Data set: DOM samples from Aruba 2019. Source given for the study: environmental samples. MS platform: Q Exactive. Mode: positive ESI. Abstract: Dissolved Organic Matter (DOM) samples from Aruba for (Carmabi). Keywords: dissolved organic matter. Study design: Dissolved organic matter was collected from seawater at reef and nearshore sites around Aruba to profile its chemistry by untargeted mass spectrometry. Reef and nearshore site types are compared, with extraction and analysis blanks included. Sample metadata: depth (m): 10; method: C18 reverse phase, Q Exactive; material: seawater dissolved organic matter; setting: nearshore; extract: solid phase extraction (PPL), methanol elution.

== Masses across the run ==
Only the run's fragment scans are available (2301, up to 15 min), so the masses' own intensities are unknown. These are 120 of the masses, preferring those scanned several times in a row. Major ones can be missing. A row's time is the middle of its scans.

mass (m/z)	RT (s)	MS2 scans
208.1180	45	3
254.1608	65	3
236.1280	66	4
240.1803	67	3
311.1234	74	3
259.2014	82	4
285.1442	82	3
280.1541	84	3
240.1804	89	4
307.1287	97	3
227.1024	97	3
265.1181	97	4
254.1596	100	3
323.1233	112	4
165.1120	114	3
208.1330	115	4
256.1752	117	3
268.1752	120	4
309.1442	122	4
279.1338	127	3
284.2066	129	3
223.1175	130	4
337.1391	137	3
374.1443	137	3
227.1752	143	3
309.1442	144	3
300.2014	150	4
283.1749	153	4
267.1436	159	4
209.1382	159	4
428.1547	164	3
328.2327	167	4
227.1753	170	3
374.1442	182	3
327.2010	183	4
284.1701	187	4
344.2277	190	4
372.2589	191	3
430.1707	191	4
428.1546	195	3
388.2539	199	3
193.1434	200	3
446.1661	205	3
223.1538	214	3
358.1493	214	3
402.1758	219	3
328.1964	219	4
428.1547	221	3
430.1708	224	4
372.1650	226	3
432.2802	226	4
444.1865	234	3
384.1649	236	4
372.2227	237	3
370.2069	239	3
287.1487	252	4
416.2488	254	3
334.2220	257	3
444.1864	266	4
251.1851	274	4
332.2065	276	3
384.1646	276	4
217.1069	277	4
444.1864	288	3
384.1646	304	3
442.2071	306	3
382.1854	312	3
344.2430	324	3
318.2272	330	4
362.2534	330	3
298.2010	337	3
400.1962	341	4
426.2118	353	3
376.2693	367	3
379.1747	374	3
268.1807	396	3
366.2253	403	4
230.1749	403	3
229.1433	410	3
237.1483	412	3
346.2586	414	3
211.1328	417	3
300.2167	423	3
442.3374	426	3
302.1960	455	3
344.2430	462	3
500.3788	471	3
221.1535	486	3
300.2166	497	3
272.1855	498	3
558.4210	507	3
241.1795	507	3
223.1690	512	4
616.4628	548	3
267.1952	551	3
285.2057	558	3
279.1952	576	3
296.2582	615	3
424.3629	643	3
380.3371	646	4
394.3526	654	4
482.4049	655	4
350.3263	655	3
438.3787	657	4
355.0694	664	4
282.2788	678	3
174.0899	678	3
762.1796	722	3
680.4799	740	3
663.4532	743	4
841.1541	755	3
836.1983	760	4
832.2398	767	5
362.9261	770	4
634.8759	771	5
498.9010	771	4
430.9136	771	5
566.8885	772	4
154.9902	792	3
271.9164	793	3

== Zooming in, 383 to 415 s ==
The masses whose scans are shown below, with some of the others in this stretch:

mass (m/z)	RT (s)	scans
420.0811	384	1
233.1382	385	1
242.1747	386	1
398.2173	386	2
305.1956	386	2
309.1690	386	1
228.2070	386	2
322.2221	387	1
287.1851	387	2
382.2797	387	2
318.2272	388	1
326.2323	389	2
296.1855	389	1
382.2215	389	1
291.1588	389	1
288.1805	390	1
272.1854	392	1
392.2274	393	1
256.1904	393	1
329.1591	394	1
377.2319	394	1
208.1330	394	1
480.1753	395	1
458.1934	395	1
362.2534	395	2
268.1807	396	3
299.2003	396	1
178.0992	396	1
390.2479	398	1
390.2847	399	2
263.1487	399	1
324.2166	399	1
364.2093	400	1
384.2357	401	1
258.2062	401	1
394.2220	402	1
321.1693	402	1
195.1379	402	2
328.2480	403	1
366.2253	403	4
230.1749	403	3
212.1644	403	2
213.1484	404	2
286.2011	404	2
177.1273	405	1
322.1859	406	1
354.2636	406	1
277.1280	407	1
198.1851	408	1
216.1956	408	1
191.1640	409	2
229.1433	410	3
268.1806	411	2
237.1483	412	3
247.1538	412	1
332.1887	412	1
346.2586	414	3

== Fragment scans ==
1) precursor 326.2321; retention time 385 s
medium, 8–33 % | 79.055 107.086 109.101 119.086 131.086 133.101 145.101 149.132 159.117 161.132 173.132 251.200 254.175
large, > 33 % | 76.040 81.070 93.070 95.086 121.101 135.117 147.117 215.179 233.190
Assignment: Tentatively the lipid FA 16:2;O amide of glycine (C18H31NO4, [M+H]+).
Peak formulas, by exact mass: 76.040 C2H6NO2+; 79.055 C6H7+; 81.070 C6H9+; 93.070 C7H9+; 95.086 C7H11+; 107.086 C8H11+; 109.101 C8H13+; 119.086 C9H11+; 121.101 C9H13+; 131.086 C10H11+; 133.101 C10H13+; 135.117 C10H15+; 145.101 C11H13+; 147.117 C11H15+; 149.132 C11H17+; 159.117 C12H15+; 161.132 C12H17+; 173.132 C13H17+; 215.179 C16H23+; 233.190 C16H25O+; 251.200 C16H27O2+; 254.175 C14H24NO3+

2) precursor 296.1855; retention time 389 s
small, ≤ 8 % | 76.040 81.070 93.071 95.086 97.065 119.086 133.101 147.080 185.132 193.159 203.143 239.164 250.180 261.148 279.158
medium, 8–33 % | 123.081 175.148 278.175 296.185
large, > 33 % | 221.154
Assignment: Ion formula C16H26NO4+; adduct and structure open.
Peak formulas, by exact mass: 76.040 C2H6NO2+; 81.070 C6H9+; 95.086 C7H11+; 97.065 C6H9O+; 119.086 C9H11+; 123.081 C8H11O+; 147.080 C10H11O+; 175.148 C13H19+; 185.132 C14H17+; 203.143 C14H19O+; 221.154 C14H21O2+; 239.164 C14H23O3+; 250.180 C15H24NO2+; 261.148 C16H21O3+; 278.175 C16H24NO3+; 296.185 precursor

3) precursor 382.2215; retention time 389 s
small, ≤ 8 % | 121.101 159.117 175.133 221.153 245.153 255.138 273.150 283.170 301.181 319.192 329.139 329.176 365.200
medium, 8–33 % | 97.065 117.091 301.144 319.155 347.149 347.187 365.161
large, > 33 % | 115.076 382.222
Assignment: Ion C20H32NO6+, likely [M+NH4]+ of C20H28O6; structure open.
Peak formulas, by exact mass: 97.065 C6H9O+; 115.076 C6H11O2+; 117.091 C6H13O2+; 121.101 C9H13+; 159.117 C12H15+; 175.133 C9H19O3+; 245.153 C16H21O2+; 273.150 C17H21O3+; 301.144 C18H21O4+; 301.181 C19H25O3+; 319.155 C18H23O5+; 329.176 C20H25O4+; 382.222 precursor

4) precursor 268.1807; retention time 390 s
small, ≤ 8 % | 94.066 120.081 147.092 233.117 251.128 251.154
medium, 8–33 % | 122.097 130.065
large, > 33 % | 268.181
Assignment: Ion C17H22N3+, likely [M+H]+ of C17H21N3; structure open. Likely class: Benzene and substituted derivatives.
Peak formulas, by exact mass: 94.066 C6H8N+; 120.081 C8H10N+; 122.097 C8H12N+; 130.065 C9H8N+; 147.092 C9H11N2+; 251.154 C17H19N2+; 268.181 precursor

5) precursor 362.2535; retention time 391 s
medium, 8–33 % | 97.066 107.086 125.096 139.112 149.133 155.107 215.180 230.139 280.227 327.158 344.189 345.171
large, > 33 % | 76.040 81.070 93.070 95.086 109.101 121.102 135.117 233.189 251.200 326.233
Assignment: Ion C18H36NO6+, likely [M+H]+ of C18H35NO6; structure open.
Candidates for C18H35NO6 [M+H]+, with the chance of each: 0.16 O=C(O)CNC(=O)CCCCCCCC(O)C(O)CCCCCCO (in silico); 0.84 not listed
Peak formulas, by exact mass: 76.040 C2H6NO2+; 81.070 C6H9+; 93.070 C7H9+; 95.086 C7H11+; 97.066 C6H9O+; 107.086 C8H11+; 109.101 C8H13+; 121.102 C9H13+; 125.096 C8H13O+; 135.117 C10H15+; 139.112 C9H15O+; 149.133 C11H17+; 155.107 C9H15O2+; 215.180 C16H23+; 230.139 C11H20NO4+; 233.189 C16H25O+; 251.200 C16H27O2+; 280.227 C17H30NO2+; 326.233 C18H32NO4+

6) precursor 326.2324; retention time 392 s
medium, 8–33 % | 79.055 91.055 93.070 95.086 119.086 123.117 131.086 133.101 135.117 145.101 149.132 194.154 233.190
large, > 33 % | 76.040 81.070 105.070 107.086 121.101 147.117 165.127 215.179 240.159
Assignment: Tentatively the lipid FA 16:2;O amide of glycine (C18H31NO4, [M+H]+).
Peak formulas, by exact mass: 76.040 C2H6NO2+; 79.055 C6H7+; 81.070 C6H9+; 91.055 C7H7+; 93.070 C7H9+; 95.086 C7H11+; 105.070 C8H9+; 107.086 C8H11+; 119.086 C9H11+; 121.101 C9H13+; 123.117 C9H15+; 131.086 C10H11+; 133.101 C10H13+; 135.117 C10H15+; 145.101 C11H13+; 147.117 C11H15+; 149.132 C11H17+; 165.127 C11H17O+; 194.154 C12H20NO+; 215.179 C16H23+; 233.190 C16H25O+; 240.159 C13H22NO3+

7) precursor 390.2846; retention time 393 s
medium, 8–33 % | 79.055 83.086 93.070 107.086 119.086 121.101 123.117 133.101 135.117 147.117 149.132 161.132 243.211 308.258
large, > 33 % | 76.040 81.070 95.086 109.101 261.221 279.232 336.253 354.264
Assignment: Ion C20H40NO6+, likely [M+H]+ of C20H39NO6; structure open. Likely class: Carboxylic acids and derivatives.
Candidates for C20H39NO6 [M+H]+, with the chance of each: 0.12 O=C(O)CNC(=O)CCCCCCCC(O)C(O)CCCCCCCCO (in silico); 0.88 not listed
Peak formulas, by exact mass: 76.040 C2H6NO2+; 79.055 C6H7+; 81.070 C6H9+; 83.086 C6H11+; 93.070 C7H9+; 95.086 C7H11+; 107.086 C8H11+; 109.101 C8H13+; 119.086 C9H11+; 121.101 C9H13+; 123.117 C9H15+; 133.101 C10H13+; 135.117 C10H15+; 147.117 C11H15+; 149.132 C11H17+; 161.132 C12H17+; 243.211 C18H27+; 261.221 C18H29O+; 279.232 C18H31O2+; 308.258 C19H34NO2+; 336.253 C20H34NO3+; 354.264 C20H36NO4+

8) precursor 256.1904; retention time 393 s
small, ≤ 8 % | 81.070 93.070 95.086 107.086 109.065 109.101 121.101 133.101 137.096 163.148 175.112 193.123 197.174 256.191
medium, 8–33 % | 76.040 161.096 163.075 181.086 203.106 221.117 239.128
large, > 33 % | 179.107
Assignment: Ion C14H26NO3+, likely [M+NH4]+ of C14H22O3; structure open.
Peak formulas, by exact mass: 81.070 C6H9+; 95.086 C7H11+; 109.101 C8H13+; 121.101 C9H13+; 133.101 C10H13+; 161.096 C11H13O+; 163.148 C12H19+; 179.107 C11H15O2+; 256.191 precursor

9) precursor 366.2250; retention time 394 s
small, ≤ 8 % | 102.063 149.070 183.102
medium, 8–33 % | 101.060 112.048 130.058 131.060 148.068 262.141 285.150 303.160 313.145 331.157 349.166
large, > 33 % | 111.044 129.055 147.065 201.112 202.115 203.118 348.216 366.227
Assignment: Mass differences fit H2O to 348.216. Low-mass fragments fit 147.065 C6H11O4+, 129.055 C6H9O3+, 111.044 C6H7O2+, 101.060 C5H9O2+. No confident formula. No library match.

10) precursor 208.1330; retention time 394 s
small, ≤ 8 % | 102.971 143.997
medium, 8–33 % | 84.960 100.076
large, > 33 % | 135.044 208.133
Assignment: Ion formula C12H18NO2+; adduct and structure open. Likely class: Benzene and substituted derivatives.
Peak formulas, by exact mass: 100.076 C5H10NO+; 135.044 C8H7O2+; 208.133 precursor

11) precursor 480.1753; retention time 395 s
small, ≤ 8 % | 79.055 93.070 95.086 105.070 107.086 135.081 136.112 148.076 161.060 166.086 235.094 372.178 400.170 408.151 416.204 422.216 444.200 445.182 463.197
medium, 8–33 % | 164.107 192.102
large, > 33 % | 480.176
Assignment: Mass differences fit HCl to 444.200. Low-mass fragments fit 164.107 C10H14NO+, 136.112 C9H14N+, 135.081 C9H11O+, 107.086 C8H11+, 105.070 C8H9+, 95.086 C7H11+, 93.070 C7H9+. No confident formula. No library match.

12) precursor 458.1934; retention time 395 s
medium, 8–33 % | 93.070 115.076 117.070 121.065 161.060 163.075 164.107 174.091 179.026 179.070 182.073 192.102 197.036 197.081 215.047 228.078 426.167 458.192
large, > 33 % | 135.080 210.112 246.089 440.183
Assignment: Level 4: C21H32NO8P | [M+H]+.
Peak formulas, by exact mass: 93.070 C7H9+; 115.076 C6H11O2+; 117.070 C9H9+; 121.065 C8H9O+; 135.080 C9H11O+; 161.060 C10H9O2+; 163.075 C10H11O2+; 164.107 C10H14NO+; 174.091 C11H12NO+; 179.070 C10H11O3+; 192.102 C11H14NO2+; 197.036 C9H10O3P+; 197.081 C10H13O4+; 210.112 C11H16NO3+; 215.047 C9H12O4P+; 228.078 C10H15NO3P+; 246.089 C10H17NO4P+; 440.183 C21H31NO7P+; 458.192 precursor

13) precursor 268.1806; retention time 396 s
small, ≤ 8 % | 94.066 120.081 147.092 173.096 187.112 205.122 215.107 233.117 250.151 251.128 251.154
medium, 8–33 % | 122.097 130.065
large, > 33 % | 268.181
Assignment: Ion C17H22N3+, likely [M+H]+ of C17H21N3; structure open. Likely class: Benzene and substituted derivatives.
Peak formulas, by exact mass: 94.066 C6H8N+; 120.081 C8H10N+; 122.097 C8H12N+; 130.065 C9H8N+; 147.092 C9H11N2+; 251.154 C17H19N2+; 268.181 precursor

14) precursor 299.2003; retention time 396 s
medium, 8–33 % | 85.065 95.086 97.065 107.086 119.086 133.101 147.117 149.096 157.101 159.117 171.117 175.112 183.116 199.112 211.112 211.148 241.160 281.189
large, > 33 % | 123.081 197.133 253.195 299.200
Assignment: Ion formula C20H27O2+; adduct and structure open.
Peak formulas, by exact mass: 85.065 C5H9O+; 95.086 C7H11+; 97.065 C6H9O+; 107.086 C8H11+; 119.086 C9H11+; 123.081 C8H11O+; 133.101 C10H13+; 147.117 C11H15+; 149.096 C10H13O+; 157.101 C12H13+; 159.117 C12H15+; 171.117 C13H15+; 175.112 C12H15O+; 183.116 C14H15+; 197.133 C15H17+; 199.112 C14H15O+; 211.112 C15H15O+; 211.148 C16H19+; 241.160 C17H21O+; 253.195 C19H25+; 299.200 precursor

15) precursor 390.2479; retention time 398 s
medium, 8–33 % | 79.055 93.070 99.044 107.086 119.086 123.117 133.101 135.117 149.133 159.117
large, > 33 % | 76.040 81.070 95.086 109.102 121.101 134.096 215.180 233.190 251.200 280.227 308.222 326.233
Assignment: Mass differences fit CH2O2 + H2O to 326.233. Low-mass fragments fit 159.117 C12H15+, 149.133 C11H17+, 135.117 C10H15+, 134.096 C9H12N+, 133.101 C10H13+, 123.117 C9H15+, 121.101 C9H13+, 119.086 C9H11+, 109.102 C8H13+, 107.086 C8H11+, 99.044 C5H7O2+, 95.086 C7H11+, 93.070 C7H9+, 81.070 C6H9+, 79.055 C6H7+. No confident formula. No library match.

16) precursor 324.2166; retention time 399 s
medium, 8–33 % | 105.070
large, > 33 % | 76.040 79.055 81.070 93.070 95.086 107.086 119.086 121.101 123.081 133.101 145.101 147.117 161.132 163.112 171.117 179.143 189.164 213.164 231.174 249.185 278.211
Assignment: Ion C18H30NO4+, likely [M+H]+ of C18H29NO4; structure open.
Peak formulas, by exact mass: 76.040 C2H6NO2+; 79.055 C6H7+; 81.070 C6H9+; 93.070 C7H9+; 95.086 C7H11+; 105.070 C8H9+; 107.086 C8H11+; 119.086 C9H11+; 121.101 C9H13+; 123.081 C8H11O+; 133.101 C10H13+; 145.101 C11H13+; 147.117 C11H15+; 161.132 C12H17+; 163.112 C11H15O+; 171.117 C13H15+; 179.143 C12H19O+; 189.164 C14H21+; 213.164 C16H21+; 231.174 C16H23O+; 249.185 C16H25O2+; 278.211 C17H28NO2+

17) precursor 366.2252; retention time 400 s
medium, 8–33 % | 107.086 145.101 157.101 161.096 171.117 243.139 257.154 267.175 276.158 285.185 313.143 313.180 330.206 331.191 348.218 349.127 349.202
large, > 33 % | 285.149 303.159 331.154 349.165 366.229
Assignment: Mass differences fit 2 H2O to 330.206. Low-mass fragments fit 171.117 C13H15+, 157.101 C12H13+, 145.101 C11H13+, 107.086 C8H11+. No confident formula. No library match.

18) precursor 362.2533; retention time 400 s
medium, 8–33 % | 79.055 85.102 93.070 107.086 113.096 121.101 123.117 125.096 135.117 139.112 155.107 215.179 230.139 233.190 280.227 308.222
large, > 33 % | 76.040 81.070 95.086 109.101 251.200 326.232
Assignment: Ion C18H36NO6+, likely [M+H]+ of C18H35NO6; structure open. Likely class: Carboxylic acids and derivatives.
Candidates for C18H35NO6 [M+H]+, with the chance of each: 0.16 O=C(O)CNC(=O)CCCCCCCC(O)C(O)CCCCCCO (in silico); 0.84 not listed
Peak formulas, by exact mass: 76.040 C2H6NO2+; 79.055 C6H7+; 81.070 C6H9+; 85.102 C6H13+; 93.070 C7H9+; 95.086 C7H11+; 107.086 C8H11+; 109.101 C8H13+; 113.096 C7H13O+; 121.101 C9H13+; 123.117 C9H15+; 125.096 C8H13O+; 135.117 C10H15+; 139.112 C9H15O+; 155.107 C9H15O2+; 215.179 C16H23+; 230.139 C11H20NO4+; 233.190 C16H25O+; 251.200 C16H27O2+; 280.227 C17H30NO2+; 308.222 C18H30NO3+; 326.232 C18H32NO4+

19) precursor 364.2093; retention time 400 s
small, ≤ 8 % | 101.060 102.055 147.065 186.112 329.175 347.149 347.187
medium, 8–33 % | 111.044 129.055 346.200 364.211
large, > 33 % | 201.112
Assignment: Low-mass fragments fit 147.065 C6H11O4+, 129.055 C6H9O3+, 111.044 C6H7O2+, 102.055 C4H8NO2+, 101.060 C5H9O2+. Tentative formulas, best first: C18H31NNaO5+, score 0.48. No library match.

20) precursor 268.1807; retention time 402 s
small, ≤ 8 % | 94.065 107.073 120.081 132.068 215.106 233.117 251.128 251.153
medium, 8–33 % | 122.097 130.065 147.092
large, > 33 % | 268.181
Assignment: Ion C17H22N3+, likely [M+H]+ of C17H21N3; structure open. Likely class: Benzene and substituted derivatives.
Peak formulas, by exact mass: 120.081 C8H10N+; 122.097 C8H12N+; 130.065 C9H8N+; 147.092 C9H11N2+; 268.181 precursor

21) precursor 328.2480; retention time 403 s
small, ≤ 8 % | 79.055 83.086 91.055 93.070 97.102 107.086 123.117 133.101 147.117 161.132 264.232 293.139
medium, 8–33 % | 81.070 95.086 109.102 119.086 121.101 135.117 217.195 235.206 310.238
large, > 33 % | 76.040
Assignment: Ion C18H34NO4+, likely [M+H]+ of C18H33NO4; structure open.
Peak formulas, by exact mass: 76.040 C2H6NO2+; 79.055 C6H7+; 81.070 C6H9+; 83.086 C6H11+; 91.055 C7H7+; 93.070 C7H9+; 95.086 C7H11+; 97.102 C7H13+; 107.086 C8H11+; 109.102 C8H13+; 119.086 C9H11+; 121.101 C9H13+; 123.117 C9H15+; 133.101 C10H13+; 135.117 C10H15+; 147.117 C11H15+; 161.132 C12H17+; 217.195 C16H25+; 235.206 C16H27O+; 264.232 C17H30NO+; 310.238 C18H32NO3+

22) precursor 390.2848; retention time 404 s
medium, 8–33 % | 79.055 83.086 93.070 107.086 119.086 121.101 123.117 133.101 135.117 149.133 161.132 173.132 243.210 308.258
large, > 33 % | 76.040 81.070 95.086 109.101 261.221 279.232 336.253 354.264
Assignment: Ion C20H40NO6+, likely [M+H]+ of C20H39NO6; structure open. Likely class: Carboxylic acids and derivatives.
Candidates for C20H39NO6 [M+H]+, with the chance of each: 0.12 O=C(O)CNC(=O)CCCCCCCC(O)C(O)CCCCCCCCO (in silico); 0.88 not listed
Peak formulas, by exact mass: 76.040 C2H6NO2+; 79.055 C6H7+; 81.070 C6H9+; 83.086 C6H11+; 93.070 C7H9+; 95.086 C7H11+; 107.086 C8H11+; 109.101 C8H13+; 119.086 C9H11+; 121.101 C9H13+; 123.117 C9H15+; 133.101 C10H13+; 135.117 C10H15+; 149.133 C11H17+; 161.132 C12H17+; 173.132 C13H17+; 243.210 C18H27+; 261.221 C18H29O+; 279.232 C18H31O2+; 308.258 C19H34NO2+; 336.253 C20H34NO3+; 354.264 C20H36NO4+

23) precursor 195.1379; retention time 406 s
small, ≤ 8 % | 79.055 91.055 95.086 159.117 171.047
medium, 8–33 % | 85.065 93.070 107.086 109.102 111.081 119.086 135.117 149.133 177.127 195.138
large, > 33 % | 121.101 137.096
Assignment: Ion formula C12H19O2+; adduct and structure open.
Peak formulas, by exact mass: 85.065 C5H9O+; 93.070 C7H9+; 95.086 C7H11+; 107.086 C8H11+; 109.102 C8H13+; 111.081 C7H11O+; 119.086 C9H11+; 121.101 C9H13+; 135.117 C10H15+; 137.096 C9H13O+; 149.133 C11H17+; 159.117 C12H15+; 177.127 C12H17O+; 195.138 precursor

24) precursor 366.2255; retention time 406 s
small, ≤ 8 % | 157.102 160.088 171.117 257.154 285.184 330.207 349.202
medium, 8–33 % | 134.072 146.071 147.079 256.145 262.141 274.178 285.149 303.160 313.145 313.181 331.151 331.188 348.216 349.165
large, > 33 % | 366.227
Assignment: Best ion formula, uncertain: C18H33NNaO5+. Another ion of the same compound would help confirm this.

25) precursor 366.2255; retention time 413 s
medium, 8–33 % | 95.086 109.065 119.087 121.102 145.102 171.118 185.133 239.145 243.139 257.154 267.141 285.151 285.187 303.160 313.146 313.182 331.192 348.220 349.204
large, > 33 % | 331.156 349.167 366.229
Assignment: Low-mass fragments fit 109.065 C7H9O+. No confident formula. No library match.

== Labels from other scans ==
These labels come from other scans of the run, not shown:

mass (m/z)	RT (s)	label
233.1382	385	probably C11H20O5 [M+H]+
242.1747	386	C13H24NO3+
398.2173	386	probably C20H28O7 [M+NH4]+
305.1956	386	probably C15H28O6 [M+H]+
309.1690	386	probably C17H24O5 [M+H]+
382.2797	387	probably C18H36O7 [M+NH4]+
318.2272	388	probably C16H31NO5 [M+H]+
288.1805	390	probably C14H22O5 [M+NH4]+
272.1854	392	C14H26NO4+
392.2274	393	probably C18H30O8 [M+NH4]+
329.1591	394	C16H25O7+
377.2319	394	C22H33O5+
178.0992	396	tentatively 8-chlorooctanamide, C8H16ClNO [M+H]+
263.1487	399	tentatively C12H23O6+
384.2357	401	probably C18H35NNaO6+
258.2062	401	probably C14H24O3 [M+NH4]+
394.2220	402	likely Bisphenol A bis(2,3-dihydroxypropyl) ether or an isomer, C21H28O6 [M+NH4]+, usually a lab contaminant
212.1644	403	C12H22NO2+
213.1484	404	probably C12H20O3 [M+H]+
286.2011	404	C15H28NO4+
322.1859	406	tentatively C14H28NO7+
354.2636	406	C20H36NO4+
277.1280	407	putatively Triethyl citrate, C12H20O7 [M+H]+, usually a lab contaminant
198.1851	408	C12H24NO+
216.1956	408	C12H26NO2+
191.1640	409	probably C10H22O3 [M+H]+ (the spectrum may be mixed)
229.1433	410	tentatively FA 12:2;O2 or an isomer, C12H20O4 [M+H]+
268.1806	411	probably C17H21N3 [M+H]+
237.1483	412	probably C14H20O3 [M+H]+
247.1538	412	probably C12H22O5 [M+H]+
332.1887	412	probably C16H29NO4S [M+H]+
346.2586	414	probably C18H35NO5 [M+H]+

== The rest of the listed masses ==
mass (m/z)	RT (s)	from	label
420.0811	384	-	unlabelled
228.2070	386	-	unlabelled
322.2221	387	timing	probably [M+NH4]+ of the molecule that gives 305.1956 (C15H28O6)
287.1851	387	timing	probably [M+H-H2O]+ of the molecule that gives 305.1956 (C15H28O6)
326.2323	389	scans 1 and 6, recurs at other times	tentatively FA 16:2;O amide of glycine, C18H31NO4 [M+H]+ (perhaps background, or a peak's tail)
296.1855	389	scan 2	C16H26NO4+
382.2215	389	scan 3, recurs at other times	probably C20H28O6 [M+NH4]+ (perhaps background, or a peak's tail)
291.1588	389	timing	probably [M+H-H2O]+ of the molecule that gives 309.1690 (C17H24O5)
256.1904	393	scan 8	probably C14H22O3 [M+NH4]+
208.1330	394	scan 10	C12H18NO2+
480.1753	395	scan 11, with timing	probably [M+Na]+ of the molecule that gives 458.1934 (C21H32NO8P)
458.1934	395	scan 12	probably C21H32NO8P [M+H]+
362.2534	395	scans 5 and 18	probably C18H35NO6 [M+H]+
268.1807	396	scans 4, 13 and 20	probably C17H21N3 [M+H]+
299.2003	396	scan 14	C20H27O2+
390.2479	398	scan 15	unlabelled
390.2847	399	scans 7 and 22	probably C20H39NO6 [M+H]+
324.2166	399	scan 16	probably C18H29NO4 [M+H]+
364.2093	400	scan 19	unlabelled
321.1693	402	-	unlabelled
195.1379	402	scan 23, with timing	probably [M+H-H2O]+ of the molecule that gives 213.1484 (C12H20O3)
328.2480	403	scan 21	probably C18H33NO4 [M+H]+
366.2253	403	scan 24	tentatively C18H33NNaO5+
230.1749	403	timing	probably [M+NH4]+ of the molecule that gives 213.1484 (C12H20O3)
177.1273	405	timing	probably [M+H-2H2O]+ of the molecule that gives 213.1484 (C12H20O3)

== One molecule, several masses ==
- At 386 s, 3 masses probably come from one molecule, C15H28O6: 305.1956 [M+H]+, 322.2221 [M+NH4]+ and 287.1851 [M+H-H2O]+.
- At 386 s, 2 masses probably come from one molecule, C17H24O5: 309.1690 [M+H]+ and 291.1588 [M+H-H2O]+.
- At 395 s, 2 masses probably come from one molecule, C21H32NO8P: 458.1934 [M+H]+ and 480.1753 [M+Na]+.
- At 404 s, 4 masses probably come from one molecule, C12H20O3: 213.1484 [M+H]+, 230.1749 [M+NH4]+, 195.1379 [M+H-H2O]+ and 177.1273 [M+H-2H2O]+.